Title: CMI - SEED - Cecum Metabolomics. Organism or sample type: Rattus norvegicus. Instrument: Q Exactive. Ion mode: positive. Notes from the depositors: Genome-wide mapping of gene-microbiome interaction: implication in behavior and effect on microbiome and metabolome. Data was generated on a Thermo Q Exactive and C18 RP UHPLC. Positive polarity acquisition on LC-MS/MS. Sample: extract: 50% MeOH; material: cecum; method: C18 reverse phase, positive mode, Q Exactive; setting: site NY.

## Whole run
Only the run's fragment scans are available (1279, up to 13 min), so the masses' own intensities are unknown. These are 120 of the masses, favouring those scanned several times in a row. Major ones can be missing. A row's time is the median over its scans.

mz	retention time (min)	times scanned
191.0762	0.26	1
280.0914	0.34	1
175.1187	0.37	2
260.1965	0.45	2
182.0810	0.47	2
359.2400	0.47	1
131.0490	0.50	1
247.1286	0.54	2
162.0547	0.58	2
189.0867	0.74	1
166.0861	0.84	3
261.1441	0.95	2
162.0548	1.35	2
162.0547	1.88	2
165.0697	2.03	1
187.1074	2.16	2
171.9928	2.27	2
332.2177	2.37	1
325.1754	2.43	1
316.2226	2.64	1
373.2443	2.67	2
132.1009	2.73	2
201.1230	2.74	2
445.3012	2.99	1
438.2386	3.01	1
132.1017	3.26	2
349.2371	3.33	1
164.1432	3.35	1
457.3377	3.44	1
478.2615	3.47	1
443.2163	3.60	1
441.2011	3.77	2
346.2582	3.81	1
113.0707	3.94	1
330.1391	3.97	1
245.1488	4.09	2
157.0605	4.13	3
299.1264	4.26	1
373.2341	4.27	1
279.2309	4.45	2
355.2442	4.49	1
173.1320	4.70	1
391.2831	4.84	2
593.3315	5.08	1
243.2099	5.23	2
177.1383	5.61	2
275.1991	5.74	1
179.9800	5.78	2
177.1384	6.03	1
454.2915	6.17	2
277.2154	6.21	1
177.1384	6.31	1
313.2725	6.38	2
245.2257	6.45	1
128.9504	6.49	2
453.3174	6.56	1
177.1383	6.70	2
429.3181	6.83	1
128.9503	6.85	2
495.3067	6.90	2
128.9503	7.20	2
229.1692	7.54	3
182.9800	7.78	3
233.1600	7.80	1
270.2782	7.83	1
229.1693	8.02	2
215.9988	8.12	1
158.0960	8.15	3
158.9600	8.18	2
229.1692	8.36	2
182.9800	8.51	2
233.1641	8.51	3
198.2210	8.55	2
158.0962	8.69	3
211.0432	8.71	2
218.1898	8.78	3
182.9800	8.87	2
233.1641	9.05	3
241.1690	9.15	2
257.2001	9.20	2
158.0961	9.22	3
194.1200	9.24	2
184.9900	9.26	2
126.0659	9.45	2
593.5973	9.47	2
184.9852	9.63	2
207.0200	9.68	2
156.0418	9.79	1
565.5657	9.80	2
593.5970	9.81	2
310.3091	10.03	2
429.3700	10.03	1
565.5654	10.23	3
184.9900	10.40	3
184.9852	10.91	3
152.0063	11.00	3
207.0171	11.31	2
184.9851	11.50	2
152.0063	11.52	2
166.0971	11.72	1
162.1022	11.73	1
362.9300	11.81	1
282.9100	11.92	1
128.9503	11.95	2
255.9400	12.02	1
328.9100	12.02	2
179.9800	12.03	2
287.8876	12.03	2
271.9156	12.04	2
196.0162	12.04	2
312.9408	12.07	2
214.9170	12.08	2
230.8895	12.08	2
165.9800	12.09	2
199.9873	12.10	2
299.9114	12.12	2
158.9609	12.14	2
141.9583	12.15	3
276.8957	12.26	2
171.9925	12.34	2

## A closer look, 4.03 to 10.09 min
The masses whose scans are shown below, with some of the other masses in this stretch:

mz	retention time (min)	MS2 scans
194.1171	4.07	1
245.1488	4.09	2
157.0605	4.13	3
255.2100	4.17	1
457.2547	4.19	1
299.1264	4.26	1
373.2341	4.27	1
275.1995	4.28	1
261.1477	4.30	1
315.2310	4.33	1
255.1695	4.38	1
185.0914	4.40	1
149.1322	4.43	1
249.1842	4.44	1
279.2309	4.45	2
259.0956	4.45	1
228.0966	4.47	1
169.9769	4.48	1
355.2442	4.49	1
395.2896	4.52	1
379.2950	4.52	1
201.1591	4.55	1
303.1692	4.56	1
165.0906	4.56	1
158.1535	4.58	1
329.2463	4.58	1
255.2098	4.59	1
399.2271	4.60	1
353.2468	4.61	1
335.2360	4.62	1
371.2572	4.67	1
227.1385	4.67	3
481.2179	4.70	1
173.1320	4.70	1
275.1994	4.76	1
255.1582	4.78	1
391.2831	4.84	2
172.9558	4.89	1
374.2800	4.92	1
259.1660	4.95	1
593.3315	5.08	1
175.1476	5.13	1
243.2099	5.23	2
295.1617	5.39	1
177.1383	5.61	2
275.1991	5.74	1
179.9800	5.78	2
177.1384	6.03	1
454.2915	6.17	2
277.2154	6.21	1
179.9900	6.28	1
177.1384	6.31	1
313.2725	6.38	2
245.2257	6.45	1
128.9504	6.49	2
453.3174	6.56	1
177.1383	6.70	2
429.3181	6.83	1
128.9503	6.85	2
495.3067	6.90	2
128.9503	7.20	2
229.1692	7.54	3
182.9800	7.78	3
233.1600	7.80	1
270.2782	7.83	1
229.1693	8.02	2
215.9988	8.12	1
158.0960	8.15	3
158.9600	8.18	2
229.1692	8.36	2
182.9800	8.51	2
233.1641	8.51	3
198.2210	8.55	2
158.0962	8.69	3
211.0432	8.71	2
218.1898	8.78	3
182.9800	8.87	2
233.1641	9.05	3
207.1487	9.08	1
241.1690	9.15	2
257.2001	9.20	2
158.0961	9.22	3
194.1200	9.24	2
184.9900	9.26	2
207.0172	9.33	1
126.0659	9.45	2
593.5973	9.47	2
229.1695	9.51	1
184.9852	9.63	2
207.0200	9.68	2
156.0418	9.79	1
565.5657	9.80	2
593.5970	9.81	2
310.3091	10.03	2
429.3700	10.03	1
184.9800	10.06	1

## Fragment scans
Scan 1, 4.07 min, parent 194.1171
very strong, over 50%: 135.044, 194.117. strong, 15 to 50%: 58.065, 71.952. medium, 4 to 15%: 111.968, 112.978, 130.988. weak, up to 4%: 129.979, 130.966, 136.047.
Ion C11H16NO2+, likely [M]+ of C11H16NO2; structure open.
Peaks:
  58.065 C3H8N+
  135.044 C8H7O2+
  194.117 C11H16NO2+ precursor
Structure candidates for C11H16NO2 [M]+, most likely first:
  48% (4-carboxyphenyl)methyl-trimethylazanium, C[N+](C)(C)Cc1ccc(C(=O)O)cc1
  3% (3-carboxyphenyl)methyl-trimethylazanium, C[N+](C)(C)Cc1cccc(C(=O)O)c1
  49% none of these

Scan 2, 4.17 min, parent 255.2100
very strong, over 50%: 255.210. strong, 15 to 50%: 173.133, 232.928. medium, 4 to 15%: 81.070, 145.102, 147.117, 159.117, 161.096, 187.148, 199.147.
Tentatively androst-5-en-3beta,17beta-diol, CC12CCC(O)CC1=CCC1C2CCC2(C)C(O)CCC12 or a related isomer (C19H30O2, [M+H-2H2O]+). Class: Steroids and steroid derivatives.
Peaks:
  81.070 C6H9+
  145.102 C11H13+
  147.117 C11H15+
  159.117 C12H15+
  173.133 C13H17+
  187.148 C14H19+
  199.147 C15H19+
  255.210 C19H27+ precursor
Structure candidates for C19H30O2 [M+H-2H2O]+, most likely first:
  38% androst-5-en-3beta,17beta-diol, CC12CCC(O)CC1=CCC1C2CCC2(C)C(O)CCC12
  13% CC12C=CCC1C1C(O)CC3CC(O)CCC3(C)C1CC2
  5% Cetadiol, CC12CCC3C(CC=C4CC(O)CCC43C)C1CC(O)C2
  44% none of these

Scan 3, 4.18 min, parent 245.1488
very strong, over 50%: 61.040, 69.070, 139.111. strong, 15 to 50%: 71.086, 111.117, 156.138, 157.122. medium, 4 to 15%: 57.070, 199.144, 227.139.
Tentatively 2-(carbamoylcarbamoyl)-2-ethyl-3-methylhexanoic acid, CCCC(C)C(CC)(C(=O)O)C(=O)NC(N)=O (C11H20N2O4, [M+H]+). Class: Carboxylic acids and derivatives.
Peaks:
  57.070 C4H9+
  69.070 C5H9+
  71.086 C5H11+
  111.117 C8H15+
  139.111 C9H15O+
  156.138 C9H18NO+
  157.122 C9H17O2+
  199.144 C10H19N2O2+
  227.139 C11H19N2O3+
Structure candidates for C11H20N2O4 [M+H]+, most likely first:
  67% 2-(carbamoylcarbamoyl)-2-ethyl-3-methylhexanoic acid, CCCC(C)C(CC)(C(=O)O)C(=O)NC(N)=O
  33% none of these

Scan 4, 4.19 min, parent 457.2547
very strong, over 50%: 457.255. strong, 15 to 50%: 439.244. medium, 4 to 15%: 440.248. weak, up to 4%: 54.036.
Best ion formula, uncertain: C25H38NaO6+.
Peaks:
  439.244 C25H36NaO5+
  457.255 C25H38NaO6+ precursor

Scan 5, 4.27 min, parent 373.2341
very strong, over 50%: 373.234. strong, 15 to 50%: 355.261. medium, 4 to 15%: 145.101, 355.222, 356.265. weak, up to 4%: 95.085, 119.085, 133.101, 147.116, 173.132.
Best ion formula, uncertain: C21H34NaO4+.

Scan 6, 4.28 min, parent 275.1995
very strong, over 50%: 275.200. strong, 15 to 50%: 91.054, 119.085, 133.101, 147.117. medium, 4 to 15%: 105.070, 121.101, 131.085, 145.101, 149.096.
Composition C18H27O2+; not identified further. Class: Fatty Acyls.
Peaks:
  91.054 C7H7+
  105.070 C8H9+
  119.085 C9H11+
  121.101 C9H13+
  131.085 C10H11+
  133.101 C10H13+
  145.101 C11H13+
  147.117 C11H15+
  149.096 C10H13O+
  275.200 C18H27O2+ precursor

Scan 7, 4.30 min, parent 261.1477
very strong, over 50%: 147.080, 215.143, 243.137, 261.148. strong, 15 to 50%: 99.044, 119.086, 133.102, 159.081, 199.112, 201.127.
Composition C16H21O3+; not identified further.
Peaks:
  99.044 C5H7O2+
  119.086 C9H11+
  133.102 C10H13+
  147.080 C10H11O+
  159.081 C11H11O+
  199.112 C14H15O+
  201.127 C14H17O+
  215.143 C15H19O+
  243.137 C16H19O2+
  261.148 C16H21O3+ precursor

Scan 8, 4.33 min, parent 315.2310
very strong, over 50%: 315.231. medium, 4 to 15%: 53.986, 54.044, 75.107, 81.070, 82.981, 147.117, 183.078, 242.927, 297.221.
Composition C21H31O2+; not identified further.

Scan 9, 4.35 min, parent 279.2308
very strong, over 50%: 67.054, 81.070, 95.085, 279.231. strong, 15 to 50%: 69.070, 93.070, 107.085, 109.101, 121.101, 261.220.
Composition C18H31O2+; not identified further. Class: Fatty Acyls.
Peaks:
  67.054 C5H7+
  69.070 C5H9+
  81.070 C6H9+
  93.070 C7H9+
  95.085 C7H11+
  107.085 C8H11+
  109.101 C8H13+
  121.101 C9H13+
  261.220 C18H29O+
  279.231 C18H31O2+ precursor

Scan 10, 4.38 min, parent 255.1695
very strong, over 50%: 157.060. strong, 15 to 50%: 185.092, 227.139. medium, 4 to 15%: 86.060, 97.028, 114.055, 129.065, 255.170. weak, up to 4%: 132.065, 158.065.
Ion C13H23N2O3+, likely [M+H]+ of C13H22N2O3; structure open. Class: Diazines.
Peaks:
  86.060 C4H8NO+
  97.028 C5H5O2+
  114.055 C5H8NO2+
  129.065 C5H9N2O2+
  157.060 C6H9N2O3+
  185.092 C8H13N2O3+
  227.139 C11H19N2O3+
  255.170 C13H23N2O3+ precursor
Structure candidates for C13H22N2O3 [M+H]+, most likely first:
  13% 1,5-diethyl-5-pentan-2-yl-1,3-diazinane-2,4,6-trione, CCCC(C)C1(CC)C(=O)NC(=O)N(CC)C1=O
  4% 5,5-diethyl-1-pentan-3-yl-1,3-diazinane-2,4,6-trione, CCC(CC)N1C(=O)NC(=O)C(CC)(CC)C1=O
  83% none of these

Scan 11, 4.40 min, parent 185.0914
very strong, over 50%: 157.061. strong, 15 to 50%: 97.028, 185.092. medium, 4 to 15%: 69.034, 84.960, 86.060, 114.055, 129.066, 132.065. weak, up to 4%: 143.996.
Ion C8H13N2O3+, likely [M+H]+ of C8H12N2O3; structure open.
Peaks:
  69.034 C4H5O+
  86.060 C4H8NO+
  97.028 C5H5O2+
  114.055 C5H8NO2+
  129.066 C5H9N2O2+
  132.065 C5H10NO3+
  157.061 C6H9N2O3+
  185.092 C8H13N2O3+ precursor
Structure candidates for C8H12N2O3 [M+H]+, most likely first:
  39% barbital, CCC1(CC)C(=O)NC(=O)NC1=O
  4% 1,5-diethyl-1,3-diazinane-2,4,6-trione, CCC1C(=O)NC(=O)N(CC)C1=O
  3% 6-ethoxy-5,5-dimethylpyrimidine-2,4-dione, CCOC1=NC(=O)NC(=O)C1(C)C
  54% none of these

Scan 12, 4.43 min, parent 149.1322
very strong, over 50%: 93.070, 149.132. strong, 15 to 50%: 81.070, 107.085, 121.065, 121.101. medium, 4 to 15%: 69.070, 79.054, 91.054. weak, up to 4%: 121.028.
Composition C11H17+; not identified further.
Peaks:
  69.070 C5H9+
  79.054 C6H7+
  81.070 C6H9+
  91.054 C7H7+
  93.070 C7H9+
  107.085 C8H11+
  121.101 C9H13+
  149.132 C11H17+ precursor

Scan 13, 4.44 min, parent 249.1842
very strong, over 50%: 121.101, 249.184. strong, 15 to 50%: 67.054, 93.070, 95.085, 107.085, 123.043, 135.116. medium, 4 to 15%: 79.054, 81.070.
Composition C16H25O2+; not identified further.
Peaks:
  67.054 C5H7+
  79.054 C6H7+
  81.070 C6H9+
  93.070 C7H9+
  95.085 C7H11+
  107.085 C8H11+
  121.101 C9H13+
  123.043 C7H7O2+
  135.116 C10H15+
  249.184 C16H25O2+ precursor

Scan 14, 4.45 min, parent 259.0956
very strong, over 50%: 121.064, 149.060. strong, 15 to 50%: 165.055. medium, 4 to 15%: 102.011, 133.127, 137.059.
C15H14O4, seen as [M+H]+; assigned to O-Desmethylangolensin, CC(C(=O)c1ccc(O)cc1O)c1ccc(O)cc1. Class: Stilbenes.
Peaks:
  121.064 C8H9O+ (*C(C)c1ccc(O)cc1)
  137.059 C8H9O2+
  149.060 C9H9O2+ (*C(=O)C(C)c1ccc(O)cc1)
  165.055 C9H9O3+ (*C(C)C(=O)c1ccc(O)cc1O)
Structure candidates for C15H14O4 [M+H]+, most likely first:
  96% O-Desmethylangolensin, CC(C(=O)c1ccc(O)cc1O)c1ccc(O)cc1
  4% none of these

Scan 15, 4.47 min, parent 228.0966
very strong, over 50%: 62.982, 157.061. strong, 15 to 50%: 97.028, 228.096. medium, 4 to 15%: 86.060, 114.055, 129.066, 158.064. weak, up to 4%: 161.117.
Fragments with one fitting formula: 157.061 C6H9N2O3+, 129.066 C5H9N2O2+, 114.055 C5H8NO2+, 97.028 C5H5O2+. No formula scored well. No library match.

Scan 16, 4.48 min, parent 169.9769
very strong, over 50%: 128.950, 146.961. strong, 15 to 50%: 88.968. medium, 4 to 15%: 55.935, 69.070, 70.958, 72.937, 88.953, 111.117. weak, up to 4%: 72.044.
Likely inorganic or metal-containing ion.

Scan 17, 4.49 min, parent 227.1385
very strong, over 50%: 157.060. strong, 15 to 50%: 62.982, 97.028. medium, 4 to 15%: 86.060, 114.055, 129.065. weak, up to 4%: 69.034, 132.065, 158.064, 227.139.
Likely pentobarbital, CCCC(C)C1(CC)C(=O)NC(=O)NC1=O (C11H18N2O3, [M+H]+). Class: Diazines.
Peaks:
  86.060 C4H8NO+
  97.028 C5H5O2+
  114.055 C5H8NO2+
  129.065 C5H9N2O2+
  157.060 C6H9N2O3+ (*C1(CC)C(=O)NC(=O)NC1=O)
  227.139 C11H19N2O3+ precursor
Structure candidates for C11H18N2O3 [M+H]+, most likely first:
  81% pentobarbital, CCCC(C)C1(CC)C(=O)NC(=O)NC1=O
  4% 5-ethyl-5-pentan-3-yl-1,3-diazinane-2,4,6-trione, CCC(CC)C1(CC)C(=O)NC(=O)NC1=O
  3% Amobarbital, CCC1(CCC(C)C)C(=O)N=C(O)NC1=O
  12% none of these

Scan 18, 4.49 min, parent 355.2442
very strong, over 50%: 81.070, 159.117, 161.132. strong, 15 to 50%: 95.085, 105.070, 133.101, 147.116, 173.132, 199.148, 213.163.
Formula C18H36O5 ([M+Na]+), rings plus double bonds: 1. No structure assigned.
Peaks:
  81.070 C6H9+
  95.085 C7H11+
  105.070 C8H9+
  133.101 C10H13+
  147.116 C11H15+
  159.117 C12H15+
  161.132 C12H17+
  173.132 C13H17+
  199.148 C15H19+
  213.163 C16H21+

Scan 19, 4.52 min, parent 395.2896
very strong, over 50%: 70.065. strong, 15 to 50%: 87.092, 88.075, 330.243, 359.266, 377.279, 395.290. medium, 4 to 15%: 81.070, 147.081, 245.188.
Ion C22H39N2O4+, likely [M+H]+ of C22H38N2O4; structure open.
Peaks:
  70.065 C4H8N+
  81.070 C6H9+
  87.092 C4H11N2+
  88.075 C4H10NO+
  147.081 C10H11O+
  245.188 C17H25O+
  330.243 C21H32NO2+
  377.279 C22H37N2O3+
  395.290 C22H39N2O4+ precursor

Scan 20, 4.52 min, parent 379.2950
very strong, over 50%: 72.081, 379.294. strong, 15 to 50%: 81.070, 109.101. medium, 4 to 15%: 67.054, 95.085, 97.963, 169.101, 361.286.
Best ion formula, uncertain: C22H39N2O3+.
Peaks:
  67.054 C5H7+
  72.081 C4H10N+
  81.070 C6H9+
  95.085 C7H11+
  109.101 C8H13+
  169.101 C13H13+
  361.286 C22H37N2O2+
  379.294 C22H39N2O3+ precursor

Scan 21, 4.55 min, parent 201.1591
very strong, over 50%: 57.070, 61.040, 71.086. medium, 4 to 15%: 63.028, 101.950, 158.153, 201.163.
Ion C10H21N2O2+, likely [M+H]+ of C10H20N2O2; structure open.
Peaks:
  57.070 C4H9+
  71.086 C5H11+
  158.153 C9H20NO+

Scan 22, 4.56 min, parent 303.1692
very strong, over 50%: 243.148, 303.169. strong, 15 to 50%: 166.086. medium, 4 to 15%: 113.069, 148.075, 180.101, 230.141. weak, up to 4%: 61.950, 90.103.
Tentatively CCC1=C(C)C(=O)NC1=Cc1[nH]c(C)c(CCC(=O)O)c1C or a related isomer (C17H22N2O3, [M+H]+). Class: Tetrapyrroles and derivatives.
Peaks:
  148.075 C9H10NO+
  166.086 C9H12NO2+
  180.101 C10H14NO2+
  243.148 C15H19N2O+
  303.169 C17H23N2O3+ precursor
Structure candidates for C17H22N2O3 [M+H]+, most likely first:
  29% CCC1=C(C)C(=O)NC1=Cc1[nH]c(C)c(CCC(=O)O)c1C
  5% CCC1=C(CC)C(=Cc2[nH]cc(CCC(=O)O)c2C)NC1=O
  4% CCC1=C(C)C(=O)NC1=Cc1cc(C)c(CCCC(=O)O)[nH]1
  62% none of these

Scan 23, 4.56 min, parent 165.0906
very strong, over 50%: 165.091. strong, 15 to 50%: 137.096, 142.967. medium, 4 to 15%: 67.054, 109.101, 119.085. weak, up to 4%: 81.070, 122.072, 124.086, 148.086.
Composition C10H13O2+; not identified further.
Peaks:
  67.054 C5H7+
  81.070 C6H9+
  109.101 C8H13+
  119.085 C9H11+
  137.096 C9H13O+
  165.091 C10H13O2+ precursor

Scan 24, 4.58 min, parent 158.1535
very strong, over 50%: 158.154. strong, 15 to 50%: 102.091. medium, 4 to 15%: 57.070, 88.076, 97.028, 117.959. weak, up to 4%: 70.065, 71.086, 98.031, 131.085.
Ion C9H20NO+, likely [M+H]+ of C9H19NO; structure open.
Peaks:
  57.070 C4H9+
  70.065 C4H8N+
  71.086 C5H11+
  88.076 C4H10NO+
  102.091 C5H12NO+
  158.154 C9H20NO+ precursor

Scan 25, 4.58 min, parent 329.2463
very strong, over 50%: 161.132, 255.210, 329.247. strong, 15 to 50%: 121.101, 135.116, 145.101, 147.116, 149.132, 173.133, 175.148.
Composition C22H33O2+; not identified further. Class: Steroids and steroid derivatives.
Peaks:
  121.101 C9H13+
  135.116 C10H15+
  145.101 C11H13+
  147.116 C11H15+
  149.132 C11H17+
  161.132 C12H17+
  173.133 C13H17+
  175.148 C13H19+
  255.210 C19H27+
  329.247 C22H33O2+ precursor

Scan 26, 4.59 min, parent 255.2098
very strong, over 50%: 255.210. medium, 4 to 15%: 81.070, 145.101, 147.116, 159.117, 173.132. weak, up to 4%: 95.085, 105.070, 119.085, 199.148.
Composition C19H27+; not identified further. Class: Steroids and steroid derivatives.
Peaks:
  81.070 C6H9+
  95.085 C7H11+
  105.070 C8H9+
  119.085 C9H11+
  145.101 C11H13+
  147.116 C11H15+
  159.117 C12H15+
  173.132 C13H17+
  199.148 C15H19+
  255.210 C19H27+ precursor

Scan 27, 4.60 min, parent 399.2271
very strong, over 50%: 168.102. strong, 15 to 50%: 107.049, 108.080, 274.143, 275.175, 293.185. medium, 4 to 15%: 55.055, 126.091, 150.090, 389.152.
Ion C23H31N2O4+, likely [M+H]+ of C23H30N2O4; structure open.
Peaks:
  55.055 C4H7+
  107.049 C7H7O+
  108.080 C7H10N+
  126.091 C7H12NO+
  150.090 C9H12NO+
  168.102 C9H14NO2+
  274.143 C16H20NO3+
  275.175 C16H23N2O2+
  293.185 C16H25N2O3+

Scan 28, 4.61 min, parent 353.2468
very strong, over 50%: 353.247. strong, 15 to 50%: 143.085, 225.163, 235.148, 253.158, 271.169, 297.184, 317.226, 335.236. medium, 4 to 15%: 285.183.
Composition C24H33O2+; not identified further. Class: Steroids and steroid derivatives.
Peaks:
  143.085 C11H11+
  225.163 C17H21+
  235.148 C18H19+
  253.158 C18H21O+
  271.169 C18H23O2+
  285.183 C19H25O2+
  297.184 C20H25O2+
  317.226 C24H29+
  335.236 C24H31O+
  353.247 C24H33O2+ precursor

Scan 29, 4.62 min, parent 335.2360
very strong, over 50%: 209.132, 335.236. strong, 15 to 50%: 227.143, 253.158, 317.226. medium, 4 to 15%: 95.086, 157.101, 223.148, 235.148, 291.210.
Best ion formula, uncertain: C24H31O+.
Peaks:
  95.086 C7H11+
  157.101 C12H13+
  209.132 C16H17+
  223.148 C17H19+
  227.143 C16H19O+
  235.148 C18H19+
  253.158 C18H21O+
  291.210 C22H27+
  317.226 C24H29+
  335.236 C24H31O+ precursor

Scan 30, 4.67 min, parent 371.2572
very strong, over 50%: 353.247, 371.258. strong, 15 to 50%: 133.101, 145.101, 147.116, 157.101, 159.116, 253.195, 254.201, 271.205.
Tentatively 3alpha,6beta,7beta-Trihydroxy-5beta-chol-22-en-24-oic Acid, CC(C=CC(=O)O)C1CCC2C3C(O)C(O)C4CC(O)CCC4(C)C3CCC12C or a related isomer (C24H38O5, [M+H-2H2O]+). Class: Steroids and steroid derivatives.
Peaks:
  133.101 C10H13+
  145.101 C11H13+
  147.116 C11H15+
  157.101 C12H13+
  159.116 C12H15+
  253.195 C19H25+
  254.201 C19H26+•
  271.205 C19H27O+
  353.247 C24H33O2+
  371.258 C24H35O3+ precursor
Structure candidates, most likely first:
  15% 3alpha,6beta,7beta-Trihydroxy-5beta-chol-22-en-24-oic Acid, CC(C=CC(=O)O)C1CCC2C3C(O)C(O)C4CC(O)CCC4(C)C3CCC12C as [M+H-2H2O]+
  3% 3beta-Hydroxychola-5,16,22-trien-24-oic Acid, CC(C=CC(=O)O)C1=CCC2C3CC=C4CC(O)CCC4(C)C3CCC12C as [M+H]+
  82% none of these

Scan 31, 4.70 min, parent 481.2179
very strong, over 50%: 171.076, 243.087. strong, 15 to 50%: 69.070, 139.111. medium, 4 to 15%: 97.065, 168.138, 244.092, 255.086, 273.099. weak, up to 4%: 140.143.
Fragments with one fitting formula: 171.076 C7H11N2O3+, 168.138 C10H18NO+, 139.111 C9H15O+, 97.065 C6H9O+, 69.070 C5H9+. No formula scored well. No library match.

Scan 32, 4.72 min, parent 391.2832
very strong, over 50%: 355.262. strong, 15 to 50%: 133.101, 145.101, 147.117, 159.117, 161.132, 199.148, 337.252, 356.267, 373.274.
Ion C24H39O4+, likely [M+H]+ of C24H38O4; structure open. Class: Steroids and steroid derivatives.
Peaks:
  133.101 C10H13+
  145.101 C11H13+
  147.117 C11H15+
  159.117 C12H15+
  161.132 C12H17+
  199.148 C15H19+
  337.252 C24H33O+
  355.262 C24H35O2+
  373.274 C24H37O3+
Structure candidates for C24H38O4 [M+H]+, most likely first:
  9% CC(CCC(=O)O)C1CCC2C3CC(=O)C4CC(O)CCC4(C)C3CCC12C
  5% 3beta,7beta-Dihydroxychol-5-en-24-oic Acid, CC(CCC(=O)O)C1CCC2C3C(O)C=C4CC(O)CCC4(C)C3CCC12C
  86% none of these

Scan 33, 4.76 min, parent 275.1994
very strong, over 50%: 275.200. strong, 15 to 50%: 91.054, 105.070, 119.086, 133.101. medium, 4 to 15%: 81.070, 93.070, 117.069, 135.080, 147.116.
Composition C18H27O2+; not identified further. Class: Fatty Acyls.
Peaks:
  81.070 C6H9+
  91.054 C7H7+
  93.070 C7H9+
  105.070 C8H9+
  117.069 C9H9+
  119.086 C9H11+
  133.101 C10H13+
  135.080 C9H11O+
  147.116 C11H15+
  275.200 C18H27O2+ precursor

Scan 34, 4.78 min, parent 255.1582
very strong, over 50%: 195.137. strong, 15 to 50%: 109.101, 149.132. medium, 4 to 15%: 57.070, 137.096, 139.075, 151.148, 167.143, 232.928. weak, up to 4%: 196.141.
Ion C14H23O4+, likely [M+H]+ of C14H22O4; structure open.
Peaks:
  57.070 C4H9+
  109.101 C8H13+
  137.096 C9H13O+
  139.075 C8H11O2+
  149.132 C11H17+
  151.148 C11H19+
  167.143 C11H19O+
  195.137 C12H19O2+

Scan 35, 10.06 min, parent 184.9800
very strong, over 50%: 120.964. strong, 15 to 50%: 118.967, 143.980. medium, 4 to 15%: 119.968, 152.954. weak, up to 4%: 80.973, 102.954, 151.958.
Likely inorganic or metal-containing ion.

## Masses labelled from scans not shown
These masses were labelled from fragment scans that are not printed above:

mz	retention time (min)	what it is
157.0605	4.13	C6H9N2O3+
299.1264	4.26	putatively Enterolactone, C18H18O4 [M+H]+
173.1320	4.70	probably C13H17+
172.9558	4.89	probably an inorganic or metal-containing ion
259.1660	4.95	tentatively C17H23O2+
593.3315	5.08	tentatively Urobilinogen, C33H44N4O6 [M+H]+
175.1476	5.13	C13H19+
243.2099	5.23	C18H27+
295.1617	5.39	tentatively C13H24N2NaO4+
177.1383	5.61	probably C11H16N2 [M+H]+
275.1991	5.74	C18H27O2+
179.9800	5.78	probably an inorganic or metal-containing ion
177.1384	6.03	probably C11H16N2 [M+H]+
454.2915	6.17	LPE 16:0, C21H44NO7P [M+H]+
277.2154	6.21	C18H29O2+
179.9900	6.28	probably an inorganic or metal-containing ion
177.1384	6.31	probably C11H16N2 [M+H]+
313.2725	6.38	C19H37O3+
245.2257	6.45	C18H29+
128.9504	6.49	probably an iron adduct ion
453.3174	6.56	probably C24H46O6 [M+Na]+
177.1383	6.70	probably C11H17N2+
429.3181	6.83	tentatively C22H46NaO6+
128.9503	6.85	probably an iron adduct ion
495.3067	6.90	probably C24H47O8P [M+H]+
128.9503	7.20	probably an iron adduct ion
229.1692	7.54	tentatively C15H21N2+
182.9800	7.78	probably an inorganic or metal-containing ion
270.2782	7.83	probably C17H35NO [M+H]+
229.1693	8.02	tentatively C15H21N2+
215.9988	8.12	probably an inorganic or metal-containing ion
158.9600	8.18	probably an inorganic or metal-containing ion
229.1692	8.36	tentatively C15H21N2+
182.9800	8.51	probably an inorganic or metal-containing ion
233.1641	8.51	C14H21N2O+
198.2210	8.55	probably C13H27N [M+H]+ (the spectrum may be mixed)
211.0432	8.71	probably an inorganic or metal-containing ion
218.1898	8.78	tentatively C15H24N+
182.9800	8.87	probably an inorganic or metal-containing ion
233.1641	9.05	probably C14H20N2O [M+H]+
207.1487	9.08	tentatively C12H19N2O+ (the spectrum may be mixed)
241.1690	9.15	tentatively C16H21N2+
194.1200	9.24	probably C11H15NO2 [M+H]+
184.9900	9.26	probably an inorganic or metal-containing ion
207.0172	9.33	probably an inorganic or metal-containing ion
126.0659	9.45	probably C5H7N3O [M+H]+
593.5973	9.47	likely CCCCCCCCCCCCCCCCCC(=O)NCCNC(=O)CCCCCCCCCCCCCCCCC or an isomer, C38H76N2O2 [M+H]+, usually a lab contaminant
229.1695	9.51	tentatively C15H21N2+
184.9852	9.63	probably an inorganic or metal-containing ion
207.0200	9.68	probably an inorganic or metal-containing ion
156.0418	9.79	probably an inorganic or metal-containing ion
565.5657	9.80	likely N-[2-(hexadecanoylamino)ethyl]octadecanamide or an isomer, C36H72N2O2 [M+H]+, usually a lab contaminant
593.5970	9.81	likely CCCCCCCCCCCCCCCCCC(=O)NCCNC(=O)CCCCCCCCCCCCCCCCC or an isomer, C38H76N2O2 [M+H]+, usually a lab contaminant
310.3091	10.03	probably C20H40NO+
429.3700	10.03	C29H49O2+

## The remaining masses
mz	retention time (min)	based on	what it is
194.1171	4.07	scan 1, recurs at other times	probably C11H16NO2 [M]+ (perhaps background, or a peak's tail)
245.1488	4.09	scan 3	tentatively 2-(carbamoylcarbamoyl)-2-ethyl-3-methylhexanoic acid, C11H20N2O4 [M+H]+
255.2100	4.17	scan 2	tentatively androst-5-en-3beta,17beta-diol or an isomer, C19H30O2 [M+H-2H2O]+
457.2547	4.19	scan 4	tentatively C25H38NaO6+
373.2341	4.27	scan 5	tentatively C21H34NaO4+
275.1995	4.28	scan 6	C18H27O2+
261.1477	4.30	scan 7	C16H21O3+
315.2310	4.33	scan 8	probably C21H31O2+
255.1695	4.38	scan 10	probably C13H22N2O3 [M+H]+
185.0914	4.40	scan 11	probably C8H12N2O3 [M+H]+
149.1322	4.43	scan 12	C11H17+
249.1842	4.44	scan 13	C16H25O2+
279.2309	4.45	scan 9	C18H31O2+
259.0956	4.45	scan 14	O-Desmethylangolensin, C15H14O4 [M+H]+
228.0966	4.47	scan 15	unknown
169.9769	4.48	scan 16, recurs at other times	probably an inorganic or metal-containing ion (perhaps background, or a peak's tail)
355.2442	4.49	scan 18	probably C18H36O5 [M+Na]+
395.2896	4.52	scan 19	probably C22H38N2O4 [M+H]+
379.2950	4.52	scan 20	tentatively C22H39N2O3+
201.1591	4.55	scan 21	probably C10H20N2O2 [M+H]+
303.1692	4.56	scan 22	tentatively CCC1=C(C)C(=O)NC1=Cc1[nH]c(C)c(CCC(=O)O)c1C or an isomer, C17H22N2O3 [M+H]+
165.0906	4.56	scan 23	C10H13O2+
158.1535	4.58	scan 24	probably C9H19NO [M+H]+
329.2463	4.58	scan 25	C22H33O2+
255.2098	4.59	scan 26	C19H27+
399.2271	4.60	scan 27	probably C23H30N2O4 [M+H]+
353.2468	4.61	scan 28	C24H33O2+
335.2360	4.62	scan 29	tentatively C24H31O+
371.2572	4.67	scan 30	tentatively 3alpha,6beta,7beta-Trihydroxy-5beta-chol-22-en-24-oic Acid or an isomer, C24H38O5 [M+H-2H2O]+
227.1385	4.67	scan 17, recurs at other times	likely pentobarbital, C11H18N2O3 [M+H]+ (perhaps background, or a peak's tail)
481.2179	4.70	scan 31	unknown
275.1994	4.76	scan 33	C18H27O2+
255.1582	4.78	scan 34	probably C14H22O4 [M+H]+
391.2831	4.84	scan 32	probably C24H38O4 [M+H]+
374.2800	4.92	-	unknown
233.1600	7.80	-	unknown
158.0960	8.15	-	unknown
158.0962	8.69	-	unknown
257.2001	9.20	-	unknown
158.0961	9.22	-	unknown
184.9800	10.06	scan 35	probably an inorganic or metal-containing ion